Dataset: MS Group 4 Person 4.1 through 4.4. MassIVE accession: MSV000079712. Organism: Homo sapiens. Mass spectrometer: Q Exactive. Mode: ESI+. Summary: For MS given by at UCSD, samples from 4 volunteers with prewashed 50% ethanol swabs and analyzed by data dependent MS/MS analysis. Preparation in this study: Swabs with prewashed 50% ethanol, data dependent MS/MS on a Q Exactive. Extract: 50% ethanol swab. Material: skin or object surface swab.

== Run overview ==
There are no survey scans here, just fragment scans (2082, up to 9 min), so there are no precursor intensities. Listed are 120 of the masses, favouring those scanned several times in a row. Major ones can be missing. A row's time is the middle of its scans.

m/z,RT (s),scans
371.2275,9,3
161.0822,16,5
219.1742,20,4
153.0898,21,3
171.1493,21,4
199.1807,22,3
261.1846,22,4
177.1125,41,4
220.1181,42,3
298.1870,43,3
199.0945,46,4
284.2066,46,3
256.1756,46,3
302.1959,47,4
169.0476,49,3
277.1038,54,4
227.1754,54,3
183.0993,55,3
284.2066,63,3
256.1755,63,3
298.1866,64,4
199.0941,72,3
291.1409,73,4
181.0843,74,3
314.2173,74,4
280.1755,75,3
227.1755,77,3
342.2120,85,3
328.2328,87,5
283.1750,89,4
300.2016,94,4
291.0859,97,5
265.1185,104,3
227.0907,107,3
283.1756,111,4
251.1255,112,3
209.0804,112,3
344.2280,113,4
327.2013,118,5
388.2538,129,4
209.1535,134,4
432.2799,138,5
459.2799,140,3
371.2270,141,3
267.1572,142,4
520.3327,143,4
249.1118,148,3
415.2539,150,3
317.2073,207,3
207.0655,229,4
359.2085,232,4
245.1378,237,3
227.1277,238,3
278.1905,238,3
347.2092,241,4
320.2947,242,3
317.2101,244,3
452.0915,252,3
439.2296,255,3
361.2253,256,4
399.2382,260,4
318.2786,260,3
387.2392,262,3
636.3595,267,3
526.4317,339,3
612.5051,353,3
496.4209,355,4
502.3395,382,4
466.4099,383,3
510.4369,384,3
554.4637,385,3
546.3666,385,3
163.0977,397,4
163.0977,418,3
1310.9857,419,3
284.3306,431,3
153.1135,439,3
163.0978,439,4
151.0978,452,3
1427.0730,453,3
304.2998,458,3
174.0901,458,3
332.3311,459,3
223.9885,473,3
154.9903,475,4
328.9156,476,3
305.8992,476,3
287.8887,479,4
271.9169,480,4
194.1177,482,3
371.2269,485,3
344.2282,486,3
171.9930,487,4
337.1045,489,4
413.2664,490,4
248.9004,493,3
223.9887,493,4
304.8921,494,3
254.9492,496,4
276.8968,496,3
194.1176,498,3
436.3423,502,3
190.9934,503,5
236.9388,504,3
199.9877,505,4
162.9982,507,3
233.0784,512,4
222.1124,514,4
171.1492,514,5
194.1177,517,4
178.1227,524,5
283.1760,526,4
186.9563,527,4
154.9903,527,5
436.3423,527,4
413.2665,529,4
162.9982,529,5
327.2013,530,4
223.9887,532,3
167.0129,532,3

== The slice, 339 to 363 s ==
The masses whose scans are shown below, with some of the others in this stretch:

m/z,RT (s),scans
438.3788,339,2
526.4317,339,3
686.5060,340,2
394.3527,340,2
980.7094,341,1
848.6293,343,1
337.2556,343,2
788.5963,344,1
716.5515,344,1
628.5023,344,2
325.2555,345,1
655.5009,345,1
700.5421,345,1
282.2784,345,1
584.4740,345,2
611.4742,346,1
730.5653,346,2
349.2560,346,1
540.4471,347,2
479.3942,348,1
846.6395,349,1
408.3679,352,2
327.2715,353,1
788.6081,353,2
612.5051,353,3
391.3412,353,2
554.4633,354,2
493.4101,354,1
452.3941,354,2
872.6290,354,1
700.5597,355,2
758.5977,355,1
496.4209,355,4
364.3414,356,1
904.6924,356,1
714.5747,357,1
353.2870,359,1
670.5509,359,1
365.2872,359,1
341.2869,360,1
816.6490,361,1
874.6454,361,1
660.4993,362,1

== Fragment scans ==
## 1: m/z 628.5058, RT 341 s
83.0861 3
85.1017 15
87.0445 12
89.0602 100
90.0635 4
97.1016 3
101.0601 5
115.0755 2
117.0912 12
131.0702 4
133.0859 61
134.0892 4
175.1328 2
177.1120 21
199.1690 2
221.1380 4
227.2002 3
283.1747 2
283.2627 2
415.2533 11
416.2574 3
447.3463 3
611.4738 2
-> Small ions: 117.0912 C6H13O2+, 89.0602 C4H9O2+, 87.0445 C4H7O2+, 85.1017 C6H13+.

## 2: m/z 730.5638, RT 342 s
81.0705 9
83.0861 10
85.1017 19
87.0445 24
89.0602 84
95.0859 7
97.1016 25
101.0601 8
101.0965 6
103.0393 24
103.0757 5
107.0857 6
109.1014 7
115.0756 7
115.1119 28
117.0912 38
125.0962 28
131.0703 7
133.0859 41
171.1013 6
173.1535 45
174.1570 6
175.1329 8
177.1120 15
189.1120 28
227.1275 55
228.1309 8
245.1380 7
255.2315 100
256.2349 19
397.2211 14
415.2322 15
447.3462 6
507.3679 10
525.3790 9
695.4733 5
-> Tentatively CCCCCCCCCCCCCCCOCCOCCOCCOCCOCCOCCOCCOCCOCCOCCOCCO or a related isomer (C37H76O12, [M+NH4]+). A better scan would help confirm this.
Peak assignments: 81.0705 C6H9+ | 83.0861 C6H11+ | 85.1017 C6H13+ | 87.0445 C4H7O2+ | 89.0602 C4H9O2+ | 95.0859 C7H11+ | 97.1016 C7H13+ | 101.0601 C5H9O2+ | 101.0965 C6H13O+ | 103.0393 C4H7O3+ | 103.0757 C5H11O2+ | 107.0857 C8H11+ | 109.1014 C8H13+ | 115.0756 C6H11O2+ | 115.1119 C7H15O+ | 117.0912 C6H13O2+ | 125.0962 C8H13O+ | 131.0703 C6H11O3+ | 171.1013 C9H15O3+ | 173.1535 C10H21O2+ | 175.1329 C9H19O3+ | 189.1120 C9H17O4+ | 227.1275 C12H19O4+ | 245.1380 C12H21O5+ | 255.2315 C16H31O2+ | 397.2211 C21H33O7+
Chance of each structure for C37H76O12 [M+NH4]+: CCCCCCCCCCCCCCCOCCOCCOCCOCCOCCOCCOCCOCCOCCOCCOCCO: 0.30 | other: 0.70

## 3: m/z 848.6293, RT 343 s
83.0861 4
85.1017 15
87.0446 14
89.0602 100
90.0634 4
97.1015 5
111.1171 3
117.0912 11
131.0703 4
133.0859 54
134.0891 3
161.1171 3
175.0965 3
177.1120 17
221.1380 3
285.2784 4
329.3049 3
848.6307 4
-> Likely formula C42H86O15 ([M+NH4]+, ion C42H90NO15+). Class: Organooxygen compounds.
Peak assignments: 85.1017 C6H13+ | 87.0446 C4H7O2+ | 89.0602 C4H9O2+ | 97.1015 C7H13+ | 117.0912 C6H13O2+ | 131.0703 C6H11O3+ | 285.2784 C18H37O2+ | 848.6307 precursor
Chance of each structure for C42H86O15 [M+NH4]+: CCCCCCCCCCCCCCOCCOCCOCCOCCOCCOCCOCCOCCOCCOCCOCCOCCOCCOCCO: 0.47 | other: 0.53

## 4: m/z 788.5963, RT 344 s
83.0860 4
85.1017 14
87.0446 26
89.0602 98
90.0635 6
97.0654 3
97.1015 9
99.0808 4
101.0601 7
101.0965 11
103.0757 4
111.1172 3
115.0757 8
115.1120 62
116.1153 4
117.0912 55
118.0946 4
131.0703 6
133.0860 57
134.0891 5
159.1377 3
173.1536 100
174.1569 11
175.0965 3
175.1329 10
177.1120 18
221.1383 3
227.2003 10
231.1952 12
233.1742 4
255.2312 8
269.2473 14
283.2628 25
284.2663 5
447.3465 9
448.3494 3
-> Small ions: 117.0912 C6H13O2+, 115.1120 C7H15O+, 115.0757 C6H11O2+, 101.0965 C6H13O+, 101.0601 C5H9O2+, 97.1015 C7H13+, 89.0602 C4H9O2+, 87.0446 C4H7O2+, 85.1017 C6H13+.

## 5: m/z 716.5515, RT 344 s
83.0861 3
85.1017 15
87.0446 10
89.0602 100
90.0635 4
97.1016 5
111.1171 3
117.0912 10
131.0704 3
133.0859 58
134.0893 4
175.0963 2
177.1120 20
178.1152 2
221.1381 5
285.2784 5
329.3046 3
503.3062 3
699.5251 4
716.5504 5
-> Tentatively CCCCCCCCCCCCCCOCCOCCOCCOCCOCCOCCOCCOCCOCCOCCOCCO or a related isomer (C36H74O12, [M+NH4]+). Class: Organooxygen compounds.
Peak assignments: 85.1017 C6H13+ | 87.0446 C4H7O2+ | 89.0602 C4H9O2+ | 97.1016 C7H13+ | 117.0912 C6H13O2+ | 221.1381 C10H21O5+ | 285.2784 C18H37O2+ | 699.5251 C36H75O12+ loss of NH3 | 716.5504 precursor

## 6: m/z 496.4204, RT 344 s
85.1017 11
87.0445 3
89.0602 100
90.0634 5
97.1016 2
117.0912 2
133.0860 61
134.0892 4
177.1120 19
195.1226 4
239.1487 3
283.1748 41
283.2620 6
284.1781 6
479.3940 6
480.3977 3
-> Likely formula C26H54O7 ([M+NH4]+, ion C26H58NO7+). Class: Organooxygen compounds.
Peak assignments: 85.1017 C6H13+ | 283.1748 C12H27O7+ | 479.3940 C26H55O7+ loss of NH3

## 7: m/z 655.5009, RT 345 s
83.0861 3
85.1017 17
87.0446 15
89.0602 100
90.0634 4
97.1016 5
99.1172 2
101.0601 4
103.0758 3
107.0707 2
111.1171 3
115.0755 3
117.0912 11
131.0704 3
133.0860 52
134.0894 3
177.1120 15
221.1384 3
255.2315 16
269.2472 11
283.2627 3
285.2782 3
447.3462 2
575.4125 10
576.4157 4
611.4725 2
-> Likely formula C34H70O11 ([M+H]+, ion C34H71O11+). Class: Organooxygen compounds. A better scan would help confirm this.
Peak assignments: 85.1017 C6H13+ | 87.0446 C4H7O2+ | 89.0602 C4H9O2+ | 97.1016 C7H13+ | 101.0601 C5H9O2+ | 117.0912 C6H13O2+ | 255.2315 C16H31O2+ | 269.2472 C17H33O2+

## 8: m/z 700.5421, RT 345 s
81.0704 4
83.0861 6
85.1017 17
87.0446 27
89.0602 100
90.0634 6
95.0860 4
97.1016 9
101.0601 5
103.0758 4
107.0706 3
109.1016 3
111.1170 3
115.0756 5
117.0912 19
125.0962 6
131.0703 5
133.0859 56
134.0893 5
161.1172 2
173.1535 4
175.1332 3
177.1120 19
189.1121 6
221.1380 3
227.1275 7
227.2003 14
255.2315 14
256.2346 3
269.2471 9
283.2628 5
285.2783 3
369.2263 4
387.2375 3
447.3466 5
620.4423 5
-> Small ions: 125.0962 C8H13O+, 117.0912 C6H13O2+, 115.0756 C6H11O2+, 101.0601 C5H9O2+, 97.1016 C7H13+, 89.0602 C4H9O2+, 87.0446 C4H7O2+, 85.1017 C6H13+, 83.0861 C6H11+.

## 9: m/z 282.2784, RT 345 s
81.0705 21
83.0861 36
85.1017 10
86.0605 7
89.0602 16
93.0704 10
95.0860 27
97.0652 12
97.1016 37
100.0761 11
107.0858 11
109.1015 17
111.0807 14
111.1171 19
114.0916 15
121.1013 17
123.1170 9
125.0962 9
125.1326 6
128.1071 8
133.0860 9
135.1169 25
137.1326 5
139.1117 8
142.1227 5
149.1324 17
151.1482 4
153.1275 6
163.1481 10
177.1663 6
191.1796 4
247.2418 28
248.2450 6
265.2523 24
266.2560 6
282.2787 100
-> A weak lead: FA 18:1 amide, C18H35NO, [M+H]+.
Peak assignments: 81.0705 C6H9+ | 83.0861 C6H11+ | 85.1017 C6H13+ | 86.0605 C4H8NO+ | 93.0704 C7H9+ | 95.0860 C7H11+ | 97.0652 C6H9O+ | 97.1016 C7H13+ | 100.0761 C5H10NO+ | 107.0858 C8H11+ | 109.1015 C8H13+ | 111.0807 C7H11O+ | 111.1171 C8H15+ | 114.0916 C6H12NO+ | 121.1013 C9H13+ | 123.1170 C9H15+ | 125.0962 C8H13O+ | 125.1326 C9H17+ | 128.1071 C7H14NO+ | 135.1169 C10H15+ | 137.1326 C10H17+ | 139.1117 C9H15O+ | 142.1227 C8H16NO+ | 149.1324 C11H17+ | 151.1482 C11H19+ | 153.1275 C10H17O+ | 247.2418 C18H31+ loss of H2O + NH3 | 265.2523 C18H33O+ loss of NH3 | 282.2787 precursor

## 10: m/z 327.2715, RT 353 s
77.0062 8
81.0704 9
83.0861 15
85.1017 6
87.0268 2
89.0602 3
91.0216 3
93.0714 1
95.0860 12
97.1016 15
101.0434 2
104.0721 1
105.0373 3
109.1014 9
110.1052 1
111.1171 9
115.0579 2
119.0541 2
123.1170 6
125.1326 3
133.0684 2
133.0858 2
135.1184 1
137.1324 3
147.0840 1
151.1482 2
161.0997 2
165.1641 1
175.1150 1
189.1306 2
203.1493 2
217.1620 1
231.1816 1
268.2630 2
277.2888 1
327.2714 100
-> Tentative composition C20H39OS+.
Peak assignments: 77.0062 C2H5OS+ | 81.0704 C6H9+ | 83.0861 C6H11+ | 85.1017 C6H13+ | 87.0268 C4H7S+ | 91.0216 C3H7OS+ | 95.0860 C7H11+ | 97.1016 C7H13+ | 105.0373 C4H9OS+ | 109.1014 C8H13+ | 111.1171 C8H15+ | 115.0579 C6H11S+ | 123.1170 C9H15+ | 125.1326 C9H17+ | 133.0684 C6H13OS+ | 137.1324 C10H17+ | 147.0840 C7H15OS+ | 151.1482 C11H19+ | 161.0997 C8H17OS+ | 165.1641 C12H21+ | 175.1150 C9H19OS+ | 189.1306 C10H21OS+ | 217.1620 C12H25OS+ | 277.2888 C20H37+ loss of H2OS | 327.2714 precursor

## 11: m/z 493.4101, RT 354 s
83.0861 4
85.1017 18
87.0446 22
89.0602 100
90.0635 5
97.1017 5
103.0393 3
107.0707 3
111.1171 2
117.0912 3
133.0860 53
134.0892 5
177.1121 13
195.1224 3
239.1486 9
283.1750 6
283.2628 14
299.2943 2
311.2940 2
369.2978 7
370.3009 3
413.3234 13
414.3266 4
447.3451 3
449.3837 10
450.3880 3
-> Tentatively CCCCCCCCCCCCCCCOCCOCCOCCOCCOCCOCCO or a related isomer (C27H56O7, [M+H]+). Class: Organooxygen compounds.
Peak assignments: 85.1017 C6H13+ | 87.0446 C4H7O2+ | 97.1017 C7H13+ | 239.1486 C10H23O6+ | 283.1750 C12H27O7+ | 449.3837 C25H53O6+ loss of C2H4O

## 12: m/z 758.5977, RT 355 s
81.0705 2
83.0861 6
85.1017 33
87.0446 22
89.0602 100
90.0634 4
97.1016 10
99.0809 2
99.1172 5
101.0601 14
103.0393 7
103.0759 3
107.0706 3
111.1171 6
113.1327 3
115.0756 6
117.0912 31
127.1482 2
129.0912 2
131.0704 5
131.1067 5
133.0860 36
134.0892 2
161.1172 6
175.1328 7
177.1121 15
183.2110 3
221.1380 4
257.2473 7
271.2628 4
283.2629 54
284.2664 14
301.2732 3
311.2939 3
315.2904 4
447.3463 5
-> Tentatively CCCCCCCCCCCCCCCCCOCCOCCOCCOCCOCCOCCOCCOCCOCCOCCOCCO or a related isomer (C39H80O12, [M+NH4]+). Class: Organooxygen compounds.
Peak assignments: 83.0861 C6H11+ | 85.1017 C6H13+ | 87.0446 C4H7O2+ | 89.0602 C4H9O2+ | 97.1016 C7H13+ | 99.1172 C7H15+ | 101.0601 C5H9O2+ | 103.0393 C4H7O3+ | 111.1171 C8H15+ | 115.0756 C6H11O2+ | 117.0912 C6H13O2+ | 131.0704 C6H11O3+ | 131.1067 C7H15O2+ | 161.1172 C8H17O3+ | 175.1328 C9H19O3+ | 257.2473 C16H33O2+ | 271.2628 C17H35O2+ | 283.2629 C18H35O2+

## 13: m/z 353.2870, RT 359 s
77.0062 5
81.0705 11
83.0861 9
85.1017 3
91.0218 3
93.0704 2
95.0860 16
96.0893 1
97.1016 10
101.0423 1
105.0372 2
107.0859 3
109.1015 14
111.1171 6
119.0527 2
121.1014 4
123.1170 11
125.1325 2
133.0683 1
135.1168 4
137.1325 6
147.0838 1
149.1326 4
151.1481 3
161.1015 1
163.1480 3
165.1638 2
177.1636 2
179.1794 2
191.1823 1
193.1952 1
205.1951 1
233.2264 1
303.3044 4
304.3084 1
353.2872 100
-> Small ions: 165.1638 C12H21+, 163.1480 C12H19+, 151.1481 C11H19+, 149.1326 C11H17+, 137.1325 C10H17+, 135.1168 C10H15+, 125.1325 C9H17+, 123.1170 C9H15+, 121.1014 C9H13+, 111.1171 C8H15+, 109.1015 C8H13+, 107.0859 C8H11+, 97.1016 C7H13+, 95.0860 C7H11+, 93.0704 C7H9+, 85.1017 C6H13+, 83.0861 C6H11+, 81.0705 C6H9+. Formula candidates: C22H41OS+ 0.29.

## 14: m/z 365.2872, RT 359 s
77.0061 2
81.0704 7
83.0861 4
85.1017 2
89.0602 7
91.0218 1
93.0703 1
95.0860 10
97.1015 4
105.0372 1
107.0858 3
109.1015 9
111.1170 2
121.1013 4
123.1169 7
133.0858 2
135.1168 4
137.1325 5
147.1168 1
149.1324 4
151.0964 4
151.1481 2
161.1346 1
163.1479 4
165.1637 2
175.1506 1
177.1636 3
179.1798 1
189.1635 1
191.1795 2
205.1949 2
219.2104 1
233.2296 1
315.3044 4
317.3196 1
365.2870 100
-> Small ions: 165.1637 C12H21+, 163.1479 C12H19+, 151.1481 C11H19+, 149.1324 C11H17+, 147.1168 C11H15+, 137.1325 C10H17+, 135.1168 C10H15+, 123.1169 C9H15+, 121.1013 C9H13+, 111.1170 C8H15+, 109.1015 C8H13+, 107.0858 C8H11+, 97.1015 C7H13+, 95.0860 C7H11+, 93.0703 C7H9+, 89.0602 C4H9O2+, 85.1017 C6H13+, 83.0861 C6H11+, 81.0704 C6H9+.

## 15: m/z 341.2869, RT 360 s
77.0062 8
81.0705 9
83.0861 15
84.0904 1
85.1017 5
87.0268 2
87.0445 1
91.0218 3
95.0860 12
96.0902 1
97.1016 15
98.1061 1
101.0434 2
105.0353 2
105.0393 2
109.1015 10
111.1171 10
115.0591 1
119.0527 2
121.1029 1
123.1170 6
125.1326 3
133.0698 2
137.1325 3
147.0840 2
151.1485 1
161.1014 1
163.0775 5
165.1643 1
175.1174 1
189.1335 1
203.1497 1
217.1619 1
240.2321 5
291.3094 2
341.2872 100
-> Small ions: 165.1643 C12H21+, 151.1485 C11H19+, 137.1325 C10H17+, 125.1326 C9H17+, 123.1170 C9H15+, 111.1171 C8H15+, 109.1015 C8H13+, 97.1016 C7H13+, 95.0860 C7H11+, 87.0445 C4H7O2+, 85.1017 C6H13+, 83.0861 C6H11+, 81.0705 C6H9+. Formula candidates: C21H41OS+ 0.45.

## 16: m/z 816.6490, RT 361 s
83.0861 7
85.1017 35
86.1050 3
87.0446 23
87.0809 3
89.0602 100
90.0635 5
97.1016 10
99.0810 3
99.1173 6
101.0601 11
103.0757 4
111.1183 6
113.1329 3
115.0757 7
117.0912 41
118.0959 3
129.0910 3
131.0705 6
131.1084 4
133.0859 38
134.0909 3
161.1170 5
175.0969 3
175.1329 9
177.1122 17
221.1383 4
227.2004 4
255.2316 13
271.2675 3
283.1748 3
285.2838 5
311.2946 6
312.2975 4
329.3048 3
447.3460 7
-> Small ions: 131.0705 C6H11O3+, 117.0912 C6H13O2+, 115.0757 C6H11O2+, 101.0601 C5H9O2+, 99.1173 C7H15+, 97.1016 C7H13+, 89.0602 C4H9O2+, 87.0446 C4H7O2+, 85.1017 C6H13+, 83.0861 C6H11+.

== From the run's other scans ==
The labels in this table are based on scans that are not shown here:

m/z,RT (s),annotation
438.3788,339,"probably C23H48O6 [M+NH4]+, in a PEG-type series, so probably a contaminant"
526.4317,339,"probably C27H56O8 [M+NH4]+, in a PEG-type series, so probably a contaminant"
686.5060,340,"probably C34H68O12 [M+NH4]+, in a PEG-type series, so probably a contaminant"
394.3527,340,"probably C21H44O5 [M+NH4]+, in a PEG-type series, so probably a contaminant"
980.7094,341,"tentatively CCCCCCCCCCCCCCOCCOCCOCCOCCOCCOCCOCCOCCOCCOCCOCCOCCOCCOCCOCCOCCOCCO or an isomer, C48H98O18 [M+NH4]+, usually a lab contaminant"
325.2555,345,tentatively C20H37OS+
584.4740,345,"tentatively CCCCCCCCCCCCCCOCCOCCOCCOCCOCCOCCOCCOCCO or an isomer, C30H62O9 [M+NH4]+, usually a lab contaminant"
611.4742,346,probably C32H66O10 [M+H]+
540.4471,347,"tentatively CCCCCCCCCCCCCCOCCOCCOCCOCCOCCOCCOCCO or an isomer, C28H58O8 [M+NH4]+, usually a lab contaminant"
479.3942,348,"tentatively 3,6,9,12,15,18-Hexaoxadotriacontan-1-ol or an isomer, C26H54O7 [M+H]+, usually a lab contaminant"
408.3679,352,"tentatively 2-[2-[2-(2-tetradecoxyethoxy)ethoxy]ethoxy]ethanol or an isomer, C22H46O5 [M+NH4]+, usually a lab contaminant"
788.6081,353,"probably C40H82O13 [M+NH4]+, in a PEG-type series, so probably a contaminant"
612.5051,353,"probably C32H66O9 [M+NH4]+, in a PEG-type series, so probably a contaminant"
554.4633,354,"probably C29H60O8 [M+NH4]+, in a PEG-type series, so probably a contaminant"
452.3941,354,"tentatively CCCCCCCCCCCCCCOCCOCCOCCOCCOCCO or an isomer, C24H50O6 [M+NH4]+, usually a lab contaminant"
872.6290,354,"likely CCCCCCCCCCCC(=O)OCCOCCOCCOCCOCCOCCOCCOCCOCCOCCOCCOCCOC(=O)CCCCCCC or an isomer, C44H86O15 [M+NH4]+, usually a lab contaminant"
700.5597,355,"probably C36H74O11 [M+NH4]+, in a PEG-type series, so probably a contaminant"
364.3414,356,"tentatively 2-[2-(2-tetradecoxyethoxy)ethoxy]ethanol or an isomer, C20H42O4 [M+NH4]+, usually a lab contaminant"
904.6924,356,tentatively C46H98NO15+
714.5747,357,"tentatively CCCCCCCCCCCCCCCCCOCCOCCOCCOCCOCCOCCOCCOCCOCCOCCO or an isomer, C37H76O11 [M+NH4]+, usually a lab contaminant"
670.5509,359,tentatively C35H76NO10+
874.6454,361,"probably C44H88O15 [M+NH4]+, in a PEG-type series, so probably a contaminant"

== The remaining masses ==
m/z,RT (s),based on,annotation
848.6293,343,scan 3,"probably C42H86O15 [M+NH4]+, in a PEG-type series, so probably a contaminant"
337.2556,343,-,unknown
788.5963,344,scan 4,unknown
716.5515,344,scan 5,"tentatively CCCCCCCCCCCCCCOCCOCCOCCOCCOCCOCCOCCOCCOCCOCCOCCO or an isomer, C36H74O12 [M+NH4]+, usually a lab contaminant"
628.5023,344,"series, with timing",probably [M+NH4]+ of the molecule that gives 611.4742 (C32H66O10)
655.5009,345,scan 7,probably C34H70O11 [M+H]+
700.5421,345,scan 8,unknown
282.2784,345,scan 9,"tentatively FA 18:1 amide, C18H35NO [M+H]+, usually a lab contaminant"
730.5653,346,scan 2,"tentatively CCCCCCCCCCCCCCCOCCOCCOCCOCCOCCOCCOCCOCCOCCOCCOCCO or an isomer, C37H76O12 [M+NH4]+, usually a lab contaminant"
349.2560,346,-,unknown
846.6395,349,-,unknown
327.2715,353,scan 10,tentatively C20H39OS+
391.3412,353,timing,"probably [M+H]+ of the molecule that gives 408.3679 (C22H46O5), usually a lab contaminant"
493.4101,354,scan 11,"tentatively CCCCCCCCCCCCCCCOCCOCCOCCOCCOCCOCCO or an isomer, C27H56O7 [M+H]+, usually a lab contaminant"
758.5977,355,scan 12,"tentatively CCCCCCCCCCCCCCCCCOCCOCCOCCOCCOCCOCCOCCOCCOCCOCCOCCO or an isomer, C39H80O12 [M+NH4]+, usually a lab contaminant"
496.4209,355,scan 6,"probably C26H54O7 [M+NH4]+, in a PEG-type series, so probably a contaminant"
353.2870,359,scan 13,unknown
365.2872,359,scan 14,unknown
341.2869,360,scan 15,unknown
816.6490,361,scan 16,unknown
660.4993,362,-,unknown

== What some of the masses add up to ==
- At 346 s, 2 masses probably come from one molecule, C32H66O10: 611.4742 [M+H]+ and 628.5023 [M+NH4]+.
- At 352 s, 2 masses probably come from one molecule, tentatively 2-[2-[2-(2-tetradecoxyethoxy)ethoxy]ethoxy]ethanol or an isomer (C22H46O5), usually a lab contaminant: 408.3679 [M+NH4]+ and 391.3412 [M+H]+.